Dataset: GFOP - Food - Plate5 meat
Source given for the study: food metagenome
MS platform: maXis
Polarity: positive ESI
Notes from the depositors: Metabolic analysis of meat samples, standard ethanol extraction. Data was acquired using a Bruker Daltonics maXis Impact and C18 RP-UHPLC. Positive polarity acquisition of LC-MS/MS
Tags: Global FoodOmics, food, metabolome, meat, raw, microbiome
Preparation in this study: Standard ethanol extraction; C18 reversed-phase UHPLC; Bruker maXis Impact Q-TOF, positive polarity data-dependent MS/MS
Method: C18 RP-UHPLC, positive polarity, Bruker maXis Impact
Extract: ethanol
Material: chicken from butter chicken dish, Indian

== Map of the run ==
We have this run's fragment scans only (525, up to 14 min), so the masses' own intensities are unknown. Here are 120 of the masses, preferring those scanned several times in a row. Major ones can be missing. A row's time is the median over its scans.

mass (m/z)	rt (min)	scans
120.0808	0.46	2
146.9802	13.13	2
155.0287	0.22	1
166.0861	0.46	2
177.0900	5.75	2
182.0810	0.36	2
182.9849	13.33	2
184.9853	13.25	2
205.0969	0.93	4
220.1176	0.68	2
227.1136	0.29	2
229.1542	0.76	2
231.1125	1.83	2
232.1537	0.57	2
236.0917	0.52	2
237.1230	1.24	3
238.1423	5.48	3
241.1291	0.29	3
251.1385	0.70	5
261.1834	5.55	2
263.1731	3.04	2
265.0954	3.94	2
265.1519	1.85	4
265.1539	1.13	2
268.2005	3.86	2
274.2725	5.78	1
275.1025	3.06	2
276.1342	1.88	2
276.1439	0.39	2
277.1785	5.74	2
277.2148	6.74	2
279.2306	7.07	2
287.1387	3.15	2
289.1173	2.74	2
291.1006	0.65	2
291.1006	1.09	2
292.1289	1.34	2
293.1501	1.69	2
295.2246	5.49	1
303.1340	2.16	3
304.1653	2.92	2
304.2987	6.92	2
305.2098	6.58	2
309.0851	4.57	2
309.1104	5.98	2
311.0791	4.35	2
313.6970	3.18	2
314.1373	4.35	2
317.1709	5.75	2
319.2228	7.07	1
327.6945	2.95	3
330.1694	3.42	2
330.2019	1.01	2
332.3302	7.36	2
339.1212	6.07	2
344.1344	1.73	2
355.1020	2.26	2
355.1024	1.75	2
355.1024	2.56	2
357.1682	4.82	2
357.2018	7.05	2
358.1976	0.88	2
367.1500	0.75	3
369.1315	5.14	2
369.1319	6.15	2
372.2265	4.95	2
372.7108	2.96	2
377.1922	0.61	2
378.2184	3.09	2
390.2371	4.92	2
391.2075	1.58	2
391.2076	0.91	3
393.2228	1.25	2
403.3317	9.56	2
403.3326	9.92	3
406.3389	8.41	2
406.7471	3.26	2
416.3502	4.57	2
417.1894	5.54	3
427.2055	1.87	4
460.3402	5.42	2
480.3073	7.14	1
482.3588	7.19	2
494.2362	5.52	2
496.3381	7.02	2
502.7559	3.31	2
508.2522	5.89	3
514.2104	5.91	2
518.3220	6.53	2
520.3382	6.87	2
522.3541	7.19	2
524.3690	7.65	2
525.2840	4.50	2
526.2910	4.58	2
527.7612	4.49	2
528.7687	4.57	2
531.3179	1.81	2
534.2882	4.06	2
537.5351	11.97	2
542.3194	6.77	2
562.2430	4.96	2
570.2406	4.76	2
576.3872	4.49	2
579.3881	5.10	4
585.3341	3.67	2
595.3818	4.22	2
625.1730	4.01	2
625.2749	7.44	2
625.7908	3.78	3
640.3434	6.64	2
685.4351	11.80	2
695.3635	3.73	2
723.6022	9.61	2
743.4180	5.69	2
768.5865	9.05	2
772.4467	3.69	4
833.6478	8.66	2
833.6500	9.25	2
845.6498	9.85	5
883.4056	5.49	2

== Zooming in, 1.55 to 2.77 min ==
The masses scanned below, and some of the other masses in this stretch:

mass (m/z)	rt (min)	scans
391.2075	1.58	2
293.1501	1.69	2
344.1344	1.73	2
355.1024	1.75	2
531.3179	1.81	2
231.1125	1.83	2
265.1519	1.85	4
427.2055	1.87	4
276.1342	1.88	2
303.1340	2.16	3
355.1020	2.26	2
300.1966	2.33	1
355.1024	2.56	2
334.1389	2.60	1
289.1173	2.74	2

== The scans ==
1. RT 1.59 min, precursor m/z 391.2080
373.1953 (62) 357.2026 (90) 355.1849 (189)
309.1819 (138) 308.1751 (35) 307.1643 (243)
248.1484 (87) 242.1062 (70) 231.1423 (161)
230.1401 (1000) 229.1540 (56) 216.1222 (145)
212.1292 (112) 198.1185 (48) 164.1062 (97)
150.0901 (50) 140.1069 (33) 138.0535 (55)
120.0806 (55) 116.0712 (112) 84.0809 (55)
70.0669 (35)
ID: C17H31N2O8+; most likely C17H30N2O8 as [M+H]+. No structure assigned. Likely class: Carboxylic acids and derivatives.
Chance of each structure for C17H30N2O8 [M+H]+: CC(C)CC(NCC(=O)C(O)C(O)C(O)CO)C(=O)N1CCCC1C(=O)O (in silico), p=0.17 | CCC(C)C(NCC(=O)C(O)C(O)C(O)CO)C(=O)N1CCCC1C(=O)O (in silico), p=0.03 | not listed, p=0.80
Peaks: m/z 84.0809 C5H10N+ | m/z 116.0712 C5H10NO2+ | m/z 120.0806 C8H10N+ | m/z 138.0535 C7H8NO2+ | m/z 150.0901 C9H12NO+ | m/z 164.1062 C10H14NO+ | m/z 212.1292 C11H18NO3+ | m/z 216.1222 C10H18NO4+ | m/z 229.1540 C11H21N2O3+ | m/z 230.1401 C14H18N2O+• | m/z 248.1484 C11H22NO5+ | m/z 307.1643 C16H23N2O4+ | m/z 309.1819 C16H25N2O4+ | m/z 355.1849 C17H27N2O6+ (2 H2O lost) | m/z 373.1953 C17H29N2O7+ (H2O lost)

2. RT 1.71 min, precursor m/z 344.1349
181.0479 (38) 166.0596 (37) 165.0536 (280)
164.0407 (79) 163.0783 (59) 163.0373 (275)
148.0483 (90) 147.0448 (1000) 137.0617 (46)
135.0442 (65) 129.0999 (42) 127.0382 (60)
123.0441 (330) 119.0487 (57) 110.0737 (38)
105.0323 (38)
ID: [M+NH4]+ of C15H18O8; a weak lead is Coumaroyl Hexoside, O=C(C=Cc1ccc(O)cc1)OC1OC(CO)C(O)C(O)C1O or something close to it. Likely class: Cinnamic acids and derivatives.
Peaks: m/z 119.0487 C8H7O+ | m/z 123.0441 C7H7O2+ | m/z 127.0382 C6H7O3+ | m/z 135.0442 C8H7O2+ | m/z 147.0448 C9H7O2+ | m/z 163.0373 C9H7O3+ | m/z 165.0536 C9H9O3+

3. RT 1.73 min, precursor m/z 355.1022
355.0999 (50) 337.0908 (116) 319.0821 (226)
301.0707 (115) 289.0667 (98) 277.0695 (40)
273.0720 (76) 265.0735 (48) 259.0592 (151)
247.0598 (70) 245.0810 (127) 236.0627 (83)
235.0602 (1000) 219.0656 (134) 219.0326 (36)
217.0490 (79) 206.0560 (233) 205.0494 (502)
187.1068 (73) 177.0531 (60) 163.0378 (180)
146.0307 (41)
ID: [M+H]+ of C16H18O9; a weak lead is Biflorin, Cc1cc(=O)c2c(O)c(C3OC(CO)C(O)C(O)C3O)c(O)cc2o1 or something close to it.
Chance of each structure for C16H18O9 [M+H]+: Biflorin, Cc1cc(=O)c2c(O)c(C3OC(CO)C(O)C(O)C3O)c(O)cc2o1, p=0.37 | Isobiflorin, Cc1cc(=O)c2c(O)cc(O)c(C3OC(CO)C(O)C(O)C3O)c2o1, p=0.21 | not listed, p=0.42
Peaks: m/z 163.0378 C9H7O3+ | m/z 177.0531 C10H9O3+ | m/z 205.0494 C11H9O4+ | m/z 206.0560 C11H10O4+• | m/z 217.0490 C12H9O4+ | m/z 219.0656 C12H11O4+ | m/z 235.0602 C12H11O5+ | m/z 245.0810 C14H13O4+ | m/z 247.0598 C13H11O5+ | m/z 259.0592 C14H11O5+ | m/z 277.0695 C14H13O6+ (C2H6O3 lost) | m/z 301.0707 C16H13O6+ (3 H2O lost) | m/z 319.0821 C16H15O7+ (2 H2O lost) | m/z 337.0908 C16H17O8+ (H2O lost) | m/z 355.0999 C16H19O9+ precursor

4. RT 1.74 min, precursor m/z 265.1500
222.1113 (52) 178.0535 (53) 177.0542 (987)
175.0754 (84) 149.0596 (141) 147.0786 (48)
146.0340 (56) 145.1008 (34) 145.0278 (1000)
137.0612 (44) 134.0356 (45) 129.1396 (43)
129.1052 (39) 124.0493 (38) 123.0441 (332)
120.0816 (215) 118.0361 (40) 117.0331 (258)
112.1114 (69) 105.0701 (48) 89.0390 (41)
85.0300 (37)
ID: Small ions: 120.0816 C8H10N+, 112.1114 C7H14N+. Commonly read as 120.0816 (phenylalanine immonium), though other structures fit.

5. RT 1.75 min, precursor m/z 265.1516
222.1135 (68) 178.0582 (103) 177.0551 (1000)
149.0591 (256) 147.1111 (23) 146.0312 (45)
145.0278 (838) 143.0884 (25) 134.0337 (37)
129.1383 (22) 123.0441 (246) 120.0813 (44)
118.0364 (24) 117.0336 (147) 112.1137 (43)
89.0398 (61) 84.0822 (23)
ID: [M+H]+ of C14H20N2O3; best candidate, uncertain: Feruloylputrescine, COc1cc(C=CC(=O)NCCCCN)ccc1O. Likely class: Cinnamic acids and derivatives.
Chance of each structure for C14H20N2O3 [M+H]+: Feruloylputrescine, COc1cc(C=CC(=O)NCCCCN)ccc1O, p=0.57 | not listed, p=0.43
Peaks: m/z 117.0336 C8H5O+ | m/z 120.0813 C8H10N+ | m/z 123.0441 C7H7O2+ | m/z 145.0278 C9H5O2+ | m/z 149.0591 C9H9O2+ | m/z 177.0551 C10H9O3+ (C4H12N2 lost) | m/z 222.1135 C12H16NO3+ (C2H5N lost)

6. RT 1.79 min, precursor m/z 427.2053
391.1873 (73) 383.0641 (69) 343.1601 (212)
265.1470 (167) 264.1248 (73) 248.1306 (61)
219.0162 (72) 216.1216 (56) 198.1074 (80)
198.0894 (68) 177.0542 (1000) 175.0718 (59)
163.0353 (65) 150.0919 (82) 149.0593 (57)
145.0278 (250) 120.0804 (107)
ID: C20H31N2O8+; most likely C20H30N2O8 as [M+H]+. No structure assigned.
Chance of each structure for C20H30N2O8 [M+H]+: COc1cc(C=CC(=O)NCCCCNCC(=O)C(O)C(O)C(O)CO)ccc1O (in silico), p=0.21 | not listed, p=0.79
Peaks: m/z 120.0804 C8H10N+ | m/z 145.0278 C9H5O2+ | m/z 149.0593 C9H9O2+ | m/z 150.0919 C9H12NO+ | m/z 163.0353 C4H7N2O5+ | m/z 175.0718 C6H11N2O4+ | m/z 177.0542 C10H9O3+ | m/z 198.0894 C13H12NO+ | m/z 216.1216 C10H18NO4+ | m/z 265.1470 C18H19NO+• | m/z 343.1601 C16H25NO7+• | m/z 391.1873 C20H27N2O6+ (2 H2O lost)

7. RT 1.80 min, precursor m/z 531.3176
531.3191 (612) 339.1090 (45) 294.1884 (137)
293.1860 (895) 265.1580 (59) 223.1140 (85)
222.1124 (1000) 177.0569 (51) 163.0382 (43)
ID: [M+H]+ of C28H42N4O6, probably Kukoamine A, O=C(CCc1ccc(O)c(O)c1)NCCCNCCCCNCCCNC(=O)CCc1ccc(O)c(O)c1. Likely class: Phenols.
Chance of each structure for C28H42N4O6 [M+H]+: Kukoamine A, O=C(CCc1ccc(O)c(O)c1)NCCCNCCCCNCCCNC(=O)CCc1ccc(O)c(O)c1, p=0.82 | Kukoamine B, NCCCN(CCCCNCCCNC(=O)CCc1ccc(O)c(O)c1)C(=O)CCc1ccc(O)c(O)c1, p=0.14 | not listed, p=0.04
Peaks: m/z 163.0382 C9H7O3+ | m/z 222.1124 C12H16NO3+ | m/z 265.1580 C19H21O+ | m/z 293.1860 C16H25N2O3+ | m/z 531.3191 C28H43N4O6+ precursor

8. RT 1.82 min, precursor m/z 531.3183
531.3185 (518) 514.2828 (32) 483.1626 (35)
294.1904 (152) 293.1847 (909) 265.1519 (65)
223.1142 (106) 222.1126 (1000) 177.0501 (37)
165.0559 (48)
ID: [M+H]+ of C28H42N4O6, probably Kukoamine A, O=C(CCc1ccc(O)c(O)c1)NCCCNCCCCNCCCNC(=O)CCc1ccc(O)c(O)c1.
Chance of each structure for C28H42N4O6 [M+H]+: Kukoamine A, O=C(CCc1ccc(O)c(O)c1)NCCCNCCCCNCCCNC(=O)CCc1ccc(O)c(O)c1, p=0.82 | Kukoamine B, NCCCN(CCCCNCCCNC(=O)CCc1ccc(O)c(O)c1)C(=O)CCc1ccc(O)c(O)c1, p=0.14 | not listed, p=0.04
Peaks: m/z 222.1126 C12H16NO3+ | m/z 293.1847 C16H25N2O3+ | m/z 531.3185 C28H43N4O6+ precursor

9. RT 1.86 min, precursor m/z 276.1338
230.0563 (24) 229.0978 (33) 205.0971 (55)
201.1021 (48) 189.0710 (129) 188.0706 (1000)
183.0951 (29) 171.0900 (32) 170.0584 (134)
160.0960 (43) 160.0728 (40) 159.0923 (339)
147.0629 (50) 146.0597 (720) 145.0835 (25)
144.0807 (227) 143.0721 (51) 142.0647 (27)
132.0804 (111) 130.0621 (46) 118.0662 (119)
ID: Likely Alanyl-tryptophan, CC(N)C(=O)NC(Cc1c[nH]c2ccccc12)C(=O)O or a close isomer (C14H17N3O3, [M+H]+). Likely class: Carboxylic acids and derivatives.
Peaks: m/z 132.0804 C9H10N+ | m/z 144.0807 C10H10N+ | m/z 146.0597 C9H8NO+ | m/z 159.0923 C10H11N2+ | m/z 170.0584 C11H8NO+ | m/z 188.0706 C11H10NO2+ (C3H8N2O lost) | m/z 201.1021 C12H13N2O+ (C2H5NO2 lost) | m/z 205.0971 C11H13N2O2+ (C3H5NO lost)

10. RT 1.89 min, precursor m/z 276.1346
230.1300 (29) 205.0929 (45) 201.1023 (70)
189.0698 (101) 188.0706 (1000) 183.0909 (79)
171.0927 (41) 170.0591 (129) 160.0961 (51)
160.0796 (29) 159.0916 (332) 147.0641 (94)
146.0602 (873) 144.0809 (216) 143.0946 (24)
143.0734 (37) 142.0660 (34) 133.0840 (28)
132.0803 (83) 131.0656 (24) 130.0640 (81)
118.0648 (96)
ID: Likely Alanyl-tryptophan, CC(N)C(=O)NC(Cc1c[nH]c2ccccc12)C(=O)O or a close isomer (C14H17N3O3, [M+H]+).
Peaks: m/z 118.0648 C8H8N+ | m/z 130.0640 C9H8N+ | m/z 132.0803 C9H10N+ | m/z 144.0809 C10H10N+ | m/z 146.0602 C9H8NO+ | m/z 159.0916 C10H11N2+ | m/z 170.0591 C11H8NO+ | m/z 183.0909 C12H11N2+ (C2H7NO3 lost) | m/z 188.0706 C11H10NO2+ (C3H8N2O lost) | m/z 201.1023 C12H13N2O+ (C2H5NO2 lost)

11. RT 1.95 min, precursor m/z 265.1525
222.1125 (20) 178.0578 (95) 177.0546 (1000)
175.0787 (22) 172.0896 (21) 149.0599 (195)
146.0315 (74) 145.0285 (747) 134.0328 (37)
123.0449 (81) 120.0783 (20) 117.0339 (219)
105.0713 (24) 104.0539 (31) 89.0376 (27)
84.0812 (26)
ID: [M+H]+ of C14H20N2O3. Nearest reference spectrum Feruloylputrescine, COc1cc(C=CC(=O)NCCCCN)ccc1O; the fit is partial, so an isomer is as likely. Belongs to Phenylpropanoids and polyketides / Cinnamic acids and derivatives.
Peaks: m/z 89.0376 C7H5+ | m/z 117.0339 C8H5O+ | m/z 145.0285 C9H5O2+ | m/z 149.0599 C9H9O2+ | m/z 177.0546 C10H9O3+ (C4H12N2 lost)

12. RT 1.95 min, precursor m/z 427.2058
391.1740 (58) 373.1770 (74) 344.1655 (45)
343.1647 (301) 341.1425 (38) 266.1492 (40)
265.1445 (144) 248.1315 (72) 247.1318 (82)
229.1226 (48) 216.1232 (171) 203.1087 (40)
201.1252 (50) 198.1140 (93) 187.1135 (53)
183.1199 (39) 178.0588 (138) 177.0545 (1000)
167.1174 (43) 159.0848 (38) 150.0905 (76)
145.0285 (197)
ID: C20H31N2O8+; most likely C20H30N2O8 as [M+H]+. No structure assigned.
Chance of each structure for C20H30N2O8 [M+H]+: COc1cc(C=CC(=O)NCCCCNCC(=O)C(O)C(O)C(O)CO)ccc1O (in silico), p=0.21 | not listed, p=0.79
Peaks: m/z 145.0285 C9H5O2+ | m/z 150.0905 C9H12NO+ | m/z 167.1174 C9H15N2O+ | m/z 177.0545 C10H9O3+ | m/z 216.1232 C10H18NO4+ | m/z 229.1226 C15H17O2+ | m/z 247.1318 C15H19O3+ | m/z 265.1445 C15H21O4+ | m/z 343.1647 C19H23N2O4+ | m/z 373.1770 C20H25N2O5+ (3 H2O lost)

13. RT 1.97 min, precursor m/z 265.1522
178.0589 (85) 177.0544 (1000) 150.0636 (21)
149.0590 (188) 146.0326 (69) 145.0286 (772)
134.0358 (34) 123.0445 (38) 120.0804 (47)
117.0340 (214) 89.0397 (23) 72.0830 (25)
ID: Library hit: Feruloylputrescine; C14H20N2O3; [M+H]+; C(=CC(=O)NCCCCN)c1ccc(O)c(OC)c1. Belongs to Phenylpropanoids and polyketides / Cinnamic acids and derivatives.
Peaks: m/z 117.0340 C8H5O+ | m/z 145.0286 C9H5O2+ | m/z 149.0590 C9H9O2+ | m/z 177.0544 C10H9O3+ feruloyl acylium

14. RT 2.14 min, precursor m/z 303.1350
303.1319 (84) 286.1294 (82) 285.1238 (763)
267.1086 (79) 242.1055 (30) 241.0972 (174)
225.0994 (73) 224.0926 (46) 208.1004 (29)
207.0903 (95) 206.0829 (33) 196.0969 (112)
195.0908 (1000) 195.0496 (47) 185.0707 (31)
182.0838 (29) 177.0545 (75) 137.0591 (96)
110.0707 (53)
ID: [M+H]+ of C16H18N2O4; best candidate, uncertain: Aspergillspin B, OCC(O)C(O)CC(O)c1nccc2c1[nH]c1ccccc12. Likely class: Harmala alkaloids.
Chance of each structure for C16H18N2O4 [M+H]+: Aspergillspin B, OCC(O)C(O)CC(O)c1nccc2c1[nH]c1ccccc12, p=0.61 | not listed, p=0.39
Peaks: m/z 137.0591 C8H9O2+ | m/z 177.0545 C10H9O3+ | m/z 195.0908 C13H11N2+ | m/z 207.0903 C14H11N2+ | m/z 224.0926 C11H14NO4+ (C5H5N lost) | m/z 241.0972 C14H13N2O2+ (C2H6O2 lost) | m/z 285.1238 C16H17N2O3+ (H2O lost) | m/z 303.1319 C16H19N2O4+ precursor

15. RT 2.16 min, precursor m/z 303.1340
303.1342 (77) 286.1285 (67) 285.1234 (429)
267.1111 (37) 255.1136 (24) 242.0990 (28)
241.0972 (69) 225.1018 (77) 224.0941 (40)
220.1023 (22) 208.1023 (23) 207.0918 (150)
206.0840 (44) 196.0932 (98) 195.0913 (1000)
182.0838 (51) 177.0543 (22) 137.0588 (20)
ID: [M+H]+ of C16H18N2O4; best candidate, uncertain: Aspergillspin B, OCC(O)C(O)CC(O)c1nccc2c1[nH]c1ccccc12. Likely class: Harmala alkaloids.
Chance of each structure for C16H18N2O4 [M+H]+: Aspergillspin B, OCC(O)C(O)CC(O)c1nccc2c1[nH]c1ccccc12, p=0.62 | not listed, p=0.38
Peaks: m/z 195.0913 C13H11N2+ | m/z 207.0918 C14H11N2+ | m/z 225.1018 C14H13N2O+ (C2H6O3 lost) | m/z 241.0972 C14H13N2O2+ (C2H6O2 lost) | m/z 285.1234 C16H17N2O3+ (H2O lost) | m/z 303.1342 C16H19N2O4+ precursor

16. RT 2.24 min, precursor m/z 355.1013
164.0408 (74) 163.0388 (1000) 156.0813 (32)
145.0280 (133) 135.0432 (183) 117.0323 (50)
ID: [M+H]+, C16H18O9, O=C(C=Cc1ccc(O)c(O)c1)OC1CC(O)(C(=O)O)CC(O)C1O, Chlorogenic Acid [level 2] Alternative with the same formula: Cryptochlorogenic acid (O=C(C=Cc1ccc(O)c(O)c1)OC1C(O)CC(O)(C(=O)O)CC1O). (Organooxygen compounds).
Peaks: m/z 117.0323 C8H5O+ | m/z 135.0432 C8H7O2+ | m/z 145.0280 C9H5O2+ | m/z 163.0388 C9H7O3+

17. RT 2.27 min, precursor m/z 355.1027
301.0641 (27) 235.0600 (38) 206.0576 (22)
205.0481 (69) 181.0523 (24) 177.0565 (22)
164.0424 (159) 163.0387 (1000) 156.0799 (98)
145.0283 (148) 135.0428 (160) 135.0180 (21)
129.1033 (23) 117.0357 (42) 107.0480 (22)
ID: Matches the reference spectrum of Chlorogenic Acid. Formula C16H18O9, ion [M+H]+, structure O=C(C=Cc1ccc(O)c(O)c1)OC1CC(O)(C(=O)O)CC(O)C1O. The spectrum does not separate it from Cryptochlorogenic acid (O=C(C=Cc1ccc(O)c(O)c1)OC1C(O)CC(O)(C(=O)O)CC1O).
Peaks: m/z 135.0428 C8H7O2+ | m/z 145.0283 C9H5O2+ | m/z 163.0387 C9H7O3+

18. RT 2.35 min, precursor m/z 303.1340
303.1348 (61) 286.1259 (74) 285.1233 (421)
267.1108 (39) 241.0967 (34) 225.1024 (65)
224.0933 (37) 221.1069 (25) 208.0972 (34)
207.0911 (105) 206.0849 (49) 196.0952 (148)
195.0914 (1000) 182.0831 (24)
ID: [M+H]+ of C16H18N2O4; best candidate, uncertain: Aspergillspin B, OCC(O)C(O)CC(O)c1nccc2c1[nH]c1ccccc12. Likely class: Harmala alkaloids.
Chance of each structure for C16H18N2O4 [M+H]+: Aspergillspin B, OCC(O)C(O)CC(O)c1nccc2c1[nH]c1ccccc12, p=0.63 | not listed, p=0.37
Peaks: m/z 195.0914 C13H11N2+ | m/z 207.0911 C14H11N2+ | m/z 225.1024 C14H13N2O+ (C2H6O3 lost) | m/z 285.1233 C16H17N2O3+ (H2O lost) | m/z 303.1348 C16H19N2O4+ precursor

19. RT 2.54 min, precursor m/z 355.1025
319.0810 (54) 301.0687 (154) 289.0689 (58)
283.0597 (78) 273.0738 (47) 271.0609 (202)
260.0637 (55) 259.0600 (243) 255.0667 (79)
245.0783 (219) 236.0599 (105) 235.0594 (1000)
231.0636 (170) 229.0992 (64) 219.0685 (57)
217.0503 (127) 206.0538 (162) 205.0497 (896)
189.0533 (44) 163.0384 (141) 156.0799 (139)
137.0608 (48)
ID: [M+H]+ of C16H18O9; best candidate, uncertain: Biflorin, Cc1cc(=O)c2c(O)c(C3OC(CO)C(O)C(O)C3O)c(O)cc2o1. Likely class: Organooxygen compounds.
Chance of each structure for C16H18O9 [M+H]+: Biflorin, Cc1cc(=O)c2c(O)c(C3OC(CO)C(O)C(O)C3O)c(O)cc2o1, p=0.58 | Isobiflorin, Cc1cc(=O)c2c(O)cc(O)c(C3OC(CO)C(O)C(O)C3O)c2o1, p=0.05 | not listed, p=0.37
Peaks: m/z 163.0384 C9H7O3+ | m/z 189.0533 C11H9O3+ | m/z 205.0497 C11H9O4+ | m/z 217.0503 C12H9O4+ | m/z 231.0636 C13H11O4+ | m/z 235.0594 C12H11O5+ | m/z 245.0783 C14H13O4+ | m/z 259.0600 C14H11O5+ | m/z 271.0609 C15H11O5+ | m/z 273.0738 C15H13O5+ | m/z 283.0597 C16H11O5+ | m/z 289.0689 C15H13O6+ | m/z 301.0687 C16H13O6+ (3 H2O lost) | m/z 319.0810 C16H15O7+ (2 H2O lost)

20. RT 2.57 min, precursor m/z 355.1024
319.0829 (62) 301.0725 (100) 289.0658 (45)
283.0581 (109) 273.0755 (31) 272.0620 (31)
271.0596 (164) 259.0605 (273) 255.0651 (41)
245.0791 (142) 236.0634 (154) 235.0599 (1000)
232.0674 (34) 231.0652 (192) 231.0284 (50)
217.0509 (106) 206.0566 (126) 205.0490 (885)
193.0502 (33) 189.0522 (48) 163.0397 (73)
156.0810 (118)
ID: [M+H]+ of C16H18O9; best candidate, uncertain: Biflorin, Cc1cc(=O)c2c(O)c(C3OC(CO)C(O)C(O)C3O)c(O)cc2o1. Likely class: Organooxygen compounds.
Chance of each structure for C16H18O9 [M+H]+: Biflorin, Cc1cc(=O)c2c(O)c(C3OC(CO)C(O)C(O)C3O)c(O)cc2o1, p=0.58 | Isobiflorin, Cc1cc(=O)c2c(O)cc(O)c(C3OC(CO)C(O)C(O)C3O)c2o1, p=0.05 | not listed, p=0.37
Peaks: m/z 163.0397 C9H7O3+ | m/z 205.0490 C11H9O4+ | m/z 206.0566 C11H10O4+• | m/z 231.0652 C13H11O4+ | m/z 235.0599 C12H11O5+ | m/z 245.0791 C14H13O4+ | m/z 255.0651 C15H11O4+ | m/z 259.0605 C14H11O5+ | m/z 271.0596 C15H11O5+ | m/z 283.0581 C16H11O5+ | m/z 319.0829 C16H15O7+ (2 H2O lost)

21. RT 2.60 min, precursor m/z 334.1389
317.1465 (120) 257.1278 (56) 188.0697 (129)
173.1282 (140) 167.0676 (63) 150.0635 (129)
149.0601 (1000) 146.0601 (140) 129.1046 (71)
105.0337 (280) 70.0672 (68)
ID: Formula candidates: C16H20N3O5+ 0.64. If right, neutral C16H19N3O5, [M+H]+. Under C16H20N3O5+: peaks explained: 257.1278 C15H17N2O2+, 188.0697 C11H10NO2+, 149.0601 C9H9O2+, 146.0601 C9H8NO+, 105.0337 C7H5O+.

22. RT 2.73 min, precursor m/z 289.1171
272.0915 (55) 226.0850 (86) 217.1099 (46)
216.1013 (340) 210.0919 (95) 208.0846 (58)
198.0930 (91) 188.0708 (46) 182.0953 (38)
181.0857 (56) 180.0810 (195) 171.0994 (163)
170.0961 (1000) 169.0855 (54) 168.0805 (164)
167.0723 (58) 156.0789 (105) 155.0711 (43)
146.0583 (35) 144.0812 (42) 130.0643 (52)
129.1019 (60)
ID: C15H17N2O4+; most likely C15H16N2O4 as [M+H]+. No structure assigned.
Chance of each structure for C15H16N2O4 [M+H]+: O=C(O)CCC1NC(C(=O)O)Cc2c1[nH]c1ccccc21, p=0.49 | O=C(O)CCC1(C(=O)O)NCCc2c1[nH]c1ccccc21, p=0.09 | not listed, p=0.42
Peaks: m/z 130.0643 C9H8N+ | m/z 144.0812 C10H10N+ | m/z 155.0711 C8H11O3+ | m/z 168.0805 C12H10N+ | m/z 170.0961 C12H12N+ | m/z 180.0810 C13H10N+ | m/z 188.0708 C11H10NO2+ | m/z 210.0919 C14H12NO+ (CH5NO3 lost) | m/z 216.1013 C13H14NO2+ (C2H3NO2 lost) | m/z 226.0850 C14H12NO2+ (CH5NO2 lost) | m/z 272.0915 C15H14NO4+ (NH3 lost)

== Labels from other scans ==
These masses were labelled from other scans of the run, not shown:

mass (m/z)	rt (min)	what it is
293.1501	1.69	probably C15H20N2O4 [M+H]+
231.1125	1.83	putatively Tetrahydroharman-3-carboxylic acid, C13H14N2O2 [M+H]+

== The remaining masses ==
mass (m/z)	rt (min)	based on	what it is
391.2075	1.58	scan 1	probably C17H30N2O8 [M+H]+
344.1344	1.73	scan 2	tentatively Coumaroyl Hexoside or an isomer, C15H18O8 [M+NH4]+
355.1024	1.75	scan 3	tentatively Biflorin or an isomer, C16H18O9 [M+H]+
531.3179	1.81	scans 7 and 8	likely Kukoamine A, C28H42N4O6 [M+H]+
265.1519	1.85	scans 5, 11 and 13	putatively Feruloylputrescine, C14H20N2O3 [M+H]+
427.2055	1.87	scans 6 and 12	probably C20H30N2O8 [M+H]+
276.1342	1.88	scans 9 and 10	likely Alanyl-tryptophan or an isomer, C14H17N3O3 [M+H]+
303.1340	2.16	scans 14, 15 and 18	tentatively Aspergillspin B, C16H18N2O4 [M+H]+
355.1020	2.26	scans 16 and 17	putatively Chlorogenic Acid or an isomer, C16H18O9 [M+H]+
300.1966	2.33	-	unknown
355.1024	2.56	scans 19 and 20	tentatively Biflorin, C16H18O9 [M+H]+
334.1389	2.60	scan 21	unknown
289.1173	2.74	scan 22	probably C15H16N2O4 [M+H]+